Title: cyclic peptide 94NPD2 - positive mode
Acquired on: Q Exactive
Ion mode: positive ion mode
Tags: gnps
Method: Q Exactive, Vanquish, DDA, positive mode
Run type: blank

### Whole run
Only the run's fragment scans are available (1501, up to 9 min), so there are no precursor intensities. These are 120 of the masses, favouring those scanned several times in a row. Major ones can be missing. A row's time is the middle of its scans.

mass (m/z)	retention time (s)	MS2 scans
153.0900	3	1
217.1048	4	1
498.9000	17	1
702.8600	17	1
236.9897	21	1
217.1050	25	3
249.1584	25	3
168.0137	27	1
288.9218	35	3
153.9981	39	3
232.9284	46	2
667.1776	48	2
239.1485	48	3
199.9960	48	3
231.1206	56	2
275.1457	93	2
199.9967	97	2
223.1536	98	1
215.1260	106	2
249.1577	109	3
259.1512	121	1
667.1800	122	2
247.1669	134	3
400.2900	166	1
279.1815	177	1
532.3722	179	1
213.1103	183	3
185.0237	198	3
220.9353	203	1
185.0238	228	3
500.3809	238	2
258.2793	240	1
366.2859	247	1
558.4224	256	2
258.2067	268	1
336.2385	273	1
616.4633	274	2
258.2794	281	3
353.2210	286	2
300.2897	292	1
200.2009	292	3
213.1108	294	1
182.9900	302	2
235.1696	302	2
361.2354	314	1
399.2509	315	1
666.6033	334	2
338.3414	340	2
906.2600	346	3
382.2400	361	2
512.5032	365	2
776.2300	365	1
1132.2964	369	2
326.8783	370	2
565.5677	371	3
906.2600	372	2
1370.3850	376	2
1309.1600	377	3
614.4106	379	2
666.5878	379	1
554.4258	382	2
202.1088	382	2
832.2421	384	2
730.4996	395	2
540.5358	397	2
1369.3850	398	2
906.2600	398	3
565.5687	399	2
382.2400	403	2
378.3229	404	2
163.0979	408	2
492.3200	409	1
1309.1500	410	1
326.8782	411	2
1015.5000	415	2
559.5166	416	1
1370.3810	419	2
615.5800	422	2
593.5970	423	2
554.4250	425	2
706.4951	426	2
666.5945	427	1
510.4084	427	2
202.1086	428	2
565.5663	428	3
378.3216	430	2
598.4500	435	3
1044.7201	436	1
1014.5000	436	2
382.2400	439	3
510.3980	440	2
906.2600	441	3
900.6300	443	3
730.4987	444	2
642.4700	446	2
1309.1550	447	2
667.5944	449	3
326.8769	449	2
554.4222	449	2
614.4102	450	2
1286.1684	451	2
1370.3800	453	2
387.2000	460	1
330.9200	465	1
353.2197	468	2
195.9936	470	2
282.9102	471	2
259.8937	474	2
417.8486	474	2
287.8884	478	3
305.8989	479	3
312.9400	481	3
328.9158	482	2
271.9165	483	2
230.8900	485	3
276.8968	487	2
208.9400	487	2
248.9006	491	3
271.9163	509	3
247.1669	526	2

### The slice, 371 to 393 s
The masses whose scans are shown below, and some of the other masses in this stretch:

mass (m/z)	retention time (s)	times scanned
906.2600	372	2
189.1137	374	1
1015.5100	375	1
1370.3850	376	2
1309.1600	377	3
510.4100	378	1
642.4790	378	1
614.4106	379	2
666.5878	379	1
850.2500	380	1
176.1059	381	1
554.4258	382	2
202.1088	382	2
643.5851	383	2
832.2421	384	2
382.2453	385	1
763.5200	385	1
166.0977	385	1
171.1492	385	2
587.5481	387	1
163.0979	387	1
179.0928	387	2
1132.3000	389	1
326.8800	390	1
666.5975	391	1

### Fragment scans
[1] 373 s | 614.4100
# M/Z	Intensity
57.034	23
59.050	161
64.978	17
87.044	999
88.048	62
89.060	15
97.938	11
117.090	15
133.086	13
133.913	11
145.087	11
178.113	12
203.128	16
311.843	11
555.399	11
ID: Tentative composition C29H60NO12+. Estimated probability 0.52.
Annotated peaks:
- 59.050 C3H7O+
- 87.044 C4H7O2+

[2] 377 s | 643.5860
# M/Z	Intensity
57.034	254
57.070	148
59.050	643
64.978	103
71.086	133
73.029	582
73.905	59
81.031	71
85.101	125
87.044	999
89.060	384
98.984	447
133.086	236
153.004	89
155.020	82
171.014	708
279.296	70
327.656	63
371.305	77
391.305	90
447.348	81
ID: Fragments with one fitting formula: 89.060 C4H9O2+, 87.044 C4H7O2+, 85.101 C6H13+, 73.029 C3H5O2+, 71.086 C5H11+, 59.050 C3H7O+, 57.070 C4H9+, 57.034 C3H5O+. Possible markers: 89.060 (polyethylene glycol unit).

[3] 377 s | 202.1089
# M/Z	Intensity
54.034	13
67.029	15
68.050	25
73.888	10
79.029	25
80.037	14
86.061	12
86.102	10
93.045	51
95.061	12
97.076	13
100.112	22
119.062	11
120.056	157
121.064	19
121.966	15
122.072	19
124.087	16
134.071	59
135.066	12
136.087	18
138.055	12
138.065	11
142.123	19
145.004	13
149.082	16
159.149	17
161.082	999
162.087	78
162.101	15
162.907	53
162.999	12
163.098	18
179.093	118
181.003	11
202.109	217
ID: Ion formula C10H12N5+; adduct and structure open. Estimated probability 0.99.
Annotated peaks:
- 93.045 C5H5N2+
- 120.056 C6H6N3+ (loss of C4H6N2)
- 134.071 C7H8N3+ (loss of C3H4N2)
- 161.082 C8H9N4+ (loss of C2H3N)
- 202.109 precursor

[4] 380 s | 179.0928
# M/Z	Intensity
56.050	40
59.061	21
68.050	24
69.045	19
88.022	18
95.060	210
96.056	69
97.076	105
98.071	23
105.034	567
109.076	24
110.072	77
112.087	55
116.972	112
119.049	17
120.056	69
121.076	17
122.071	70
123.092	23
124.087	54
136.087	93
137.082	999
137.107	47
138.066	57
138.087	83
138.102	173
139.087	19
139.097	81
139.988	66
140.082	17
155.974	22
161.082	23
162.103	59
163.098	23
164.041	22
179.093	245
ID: Tentative composition C8H11N4O+. Estimated probability 0.82.
Annotated peaks:
- 56.050 C3H6N+
- 95.060 C5H7N2+ (loss of C3H4N2O)
- 96.056 C4H6N3+ (loss of C4H5NO)
- 97.076 C5H9N2+ (loss of C3H2N2O)
- 110.072 C5H8N3+ (loss of C3H3NO)
- 112.087 C5H10N3+ (loss of C3HNO)
- 120.056 C6H6N3+ (loss of C2H5NO)
- 122.071 C6H8N3+ (loss of C2H3NO)
- 124.087 C6H10N3+ (loss of C2HNO)
- 136.087 C7H10N3+ (loss of HNCO)
- 137.082 C6H9N4+ (loss of C2H2O)
- 138.066 C6H8N3O+ (loss of C2H3N)
- 179.093 precursor

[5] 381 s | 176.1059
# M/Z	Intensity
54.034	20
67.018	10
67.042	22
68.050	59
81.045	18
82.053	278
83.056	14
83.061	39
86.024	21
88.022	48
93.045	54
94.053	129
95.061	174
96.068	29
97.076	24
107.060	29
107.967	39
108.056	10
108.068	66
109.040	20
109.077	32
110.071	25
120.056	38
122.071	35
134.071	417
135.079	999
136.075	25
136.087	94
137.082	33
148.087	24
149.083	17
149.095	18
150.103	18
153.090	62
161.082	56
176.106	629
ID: Ion formula C9H15NNaO+; adduct and structure open. This ion alone may not settle the call. Estimated probability 0.98.
Annotated peaks:
- 68.050 C4H6N+
- 176.106 precursor

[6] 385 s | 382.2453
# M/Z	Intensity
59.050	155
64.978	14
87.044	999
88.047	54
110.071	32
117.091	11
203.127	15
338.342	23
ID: C17H36NO8+; most likely C17H32O8 as [M+NH4]+. No structure assigned. A better scan would help confirm this. Estimated probability 0.78.
Annotated peaks:
- 59.050 C3H7O+
- 87.044 C4H7O2+

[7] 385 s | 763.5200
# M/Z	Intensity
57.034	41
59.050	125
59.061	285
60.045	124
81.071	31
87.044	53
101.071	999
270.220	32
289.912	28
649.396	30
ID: Fragments with one fitting formula: 101.071 C4H9N2O+, 87.044 C4H7O2+, 60.045 C2H6NO+, 59.061 C2H7N2+, 59.050 C3H7O+.

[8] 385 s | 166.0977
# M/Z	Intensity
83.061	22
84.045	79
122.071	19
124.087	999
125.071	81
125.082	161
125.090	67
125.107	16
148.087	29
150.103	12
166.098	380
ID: C8H12N3O+; most likely C8H11N3O as [M+H]+. No structure assigned. Estimated probability 0.89.
Annotated peaks:
- 84.045 C4H6NO+ (loss of C4H6N2)
- 124.087 C6H10N3+ (loss of C2H2O)
- 125.071 C6H9N2O+ (loss of C2H3N)
- 166.098 precursor
Candidates for C8H11N3O [M+H]+, with the chance of each:
- 9% N-(2,5-dimethylpyrimidin-4-yl)acetamide, CC(=O)Nc1nc(C)ncc1C (in silico)
- 4% CC(=O)Nc1cnc(C)nc1C (in silico)
- 4% CC(=O)Nc1nc(C)cnc1C (in silico)
- 83% something else

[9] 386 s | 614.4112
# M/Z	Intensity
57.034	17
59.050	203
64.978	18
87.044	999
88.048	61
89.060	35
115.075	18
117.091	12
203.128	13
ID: Tentative composition C29H60NO12+. Estimated probability 0.52.
Annotated peaks:
- 59.050 C3H7O+
- 87.044 C4H7O2+

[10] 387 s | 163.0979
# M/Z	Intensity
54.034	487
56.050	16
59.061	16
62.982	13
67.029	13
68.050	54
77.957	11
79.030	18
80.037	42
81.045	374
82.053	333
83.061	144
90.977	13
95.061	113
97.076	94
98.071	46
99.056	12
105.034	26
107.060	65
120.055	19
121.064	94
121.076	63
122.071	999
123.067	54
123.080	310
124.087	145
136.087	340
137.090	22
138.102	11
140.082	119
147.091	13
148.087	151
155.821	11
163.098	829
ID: Ion formula C8H11N4+; adduct and structure open. Estimated probability 1.00.
Annotated peaks:
- 54.034 C3H4N+
- 68.050 C4H6N+ (loss of C4H5N3)
- 81.045 C4H5N2+ (loss of C4H6N2)
- 83.061 C4H7N2+ (loss of C4H4N2)
- 95.061 C5H7N2+ (loss of C3H4N2)
- 97.076 C5H9N2+ (loss of C3H2N2)
- 98.071 C4H8N3+ (loss of C4H3N)
- 107.060 C6H7N2+ (loss of C2H4N2)
- 121.076 C7H9N2+ (loss of CH2N2)
- 122.071 C6H8N3+ (loss of C2H3N)
- 123.067 C5H7N4+ (loss of C3H4)
- 124.087 C6H10N3+ (loss of C2HN)
- 136.087 C7H10N3+ (loss of HCN)
- 163.098 precursor

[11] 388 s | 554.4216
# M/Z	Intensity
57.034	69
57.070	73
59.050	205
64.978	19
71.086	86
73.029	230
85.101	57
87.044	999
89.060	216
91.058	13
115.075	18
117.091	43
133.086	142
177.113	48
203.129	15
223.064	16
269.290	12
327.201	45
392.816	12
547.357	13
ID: Formula candidates: C28H60NO9+, score 0.11. Fragments with one fitting formula: 89.060 C4H9O2+, 87.044 C4H7O2+, 85.101 C6H13+, 73.029 C3H5O2+, 71.086 C5H11+, 59.050 C3H7O+, 57.070 C4H9+, 57.034 C3H5O+. Possible markers: 89.060 (polyethylene glycol unit).

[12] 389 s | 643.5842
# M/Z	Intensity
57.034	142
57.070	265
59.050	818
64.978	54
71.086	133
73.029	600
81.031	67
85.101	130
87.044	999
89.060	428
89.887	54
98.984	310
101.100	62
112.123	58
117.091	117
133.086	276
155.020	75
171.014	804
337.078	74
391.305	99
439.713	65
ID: Fragments with one fitting formula: 89.060 C4H9O2+, 87.044 C4H7O2+, 85.101 C6H13+, 73.029 C3H5O2+, 71.086 C5H11+, 59.050 C3H7O+, 57.070 C4H9+, 57.034 C3H5O+. Possible markers: 89.060 (polyethylene glycol unit).

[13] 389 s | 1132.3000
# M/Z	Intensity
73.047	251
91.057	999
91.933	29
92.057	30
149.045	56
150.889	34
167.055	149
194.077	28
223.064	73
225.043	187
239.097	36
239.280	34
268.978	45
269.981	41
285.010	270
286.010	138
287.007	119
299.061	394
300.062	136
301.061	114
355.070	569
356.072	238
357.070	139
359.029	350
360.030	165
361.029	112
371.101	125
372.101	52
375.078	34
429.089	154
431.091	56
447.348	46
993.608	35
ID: Likely siloxane background ion. Estimated probability 0.95.

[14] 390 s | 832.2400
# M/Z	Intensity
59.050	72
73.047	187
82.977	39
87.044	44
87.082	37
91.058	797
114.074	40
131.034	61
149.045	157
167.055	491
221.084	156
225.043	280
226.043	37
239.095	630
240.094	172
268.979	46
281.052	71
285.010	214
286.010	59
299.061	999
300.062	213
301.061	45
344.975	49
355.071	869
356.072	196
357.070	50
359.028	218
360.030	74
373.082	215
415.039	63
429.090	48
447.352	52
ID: Likely siloxane background ion. Estimated probability 0.95.

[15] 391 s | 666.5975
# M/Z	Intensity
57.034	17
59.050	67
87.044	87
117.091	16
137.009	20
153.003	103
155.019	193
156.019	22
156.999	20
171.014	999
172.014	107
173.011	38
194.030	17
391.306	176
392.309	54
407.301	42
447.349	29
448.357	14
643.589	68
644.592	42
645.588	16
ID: Fragments with one fitting formula: 87.044 C4H7O2+, 59.050 C3H7O+.

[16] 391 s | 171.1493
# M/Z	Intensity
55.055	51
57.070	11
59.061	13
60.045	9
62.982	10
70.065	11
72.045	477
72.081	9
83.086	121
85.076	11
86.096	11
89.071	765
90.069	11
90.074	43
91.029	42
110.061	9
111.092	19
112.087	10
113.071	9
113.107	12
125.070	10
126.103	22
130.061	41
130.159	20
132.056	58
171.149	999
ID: C9H19N2O+; most likely C9H18N2O as [M+H]+. No structure assigned. Estimated probability 0.89.
Annotated peaks:
- 55.055 C4H7+
- 72.045 C3H6NO+ (loss of C6H13N)
- 83.086 C6H11+ (loss of C3H8N2O)
- 89.071 C3H9N2O+ (loss of C6H10)
- 171.149 precursor
Candidates for C9H18N2O [M+H]+, with the chance of each:
- 28% 3-Cyclohexyl-1,1-dimethylurea, CN(C)C(=O)NC1CCCCC1
- 72% something else

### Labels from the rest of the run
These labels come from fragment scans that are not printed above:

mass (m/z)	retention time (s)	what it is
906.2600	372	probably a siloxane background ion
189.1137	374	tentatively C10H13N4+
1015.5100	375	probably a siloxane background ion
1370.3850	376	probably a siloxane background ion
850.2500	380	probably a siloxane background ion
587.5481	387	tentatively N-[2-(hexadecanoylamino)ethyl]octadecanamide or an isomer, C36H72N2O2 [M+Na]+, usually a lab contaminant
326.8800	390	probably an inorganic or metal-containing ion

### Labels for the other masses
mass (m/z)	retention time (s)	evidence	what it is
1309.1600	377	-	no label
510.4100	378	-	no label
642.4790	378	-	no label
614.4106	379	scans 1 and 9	tentatively C29H60NO12+
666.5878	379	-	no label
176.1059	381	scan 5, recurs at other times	probably C9H15NNaO+ (perhaps background, or a peak's tail)
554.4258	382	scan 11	no label
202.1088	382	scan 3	C10H12N5+
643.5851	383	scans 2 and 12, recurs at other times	no label (perhaps background, or a peak's tail)
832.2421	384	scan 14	probably a siloxane background ion
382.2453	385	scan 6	probably C17H32O8 [M+NH4]+
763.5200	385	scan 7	no label
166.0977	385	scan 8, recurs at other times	probably C8H11N3O [M+H]+ (perhaps background, or a peak's tail)
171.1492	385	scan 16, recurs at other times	probably C9H18N2O [M+H]+ (perhaps background, or a peak's tail)
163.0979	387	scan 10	C8H11N4+
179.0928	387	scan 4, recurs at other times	tentatively C8H11N4O+ (perhaps background, or a peak's tail)
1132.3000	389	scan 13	probably a siloxane background ion
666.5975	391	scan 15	no label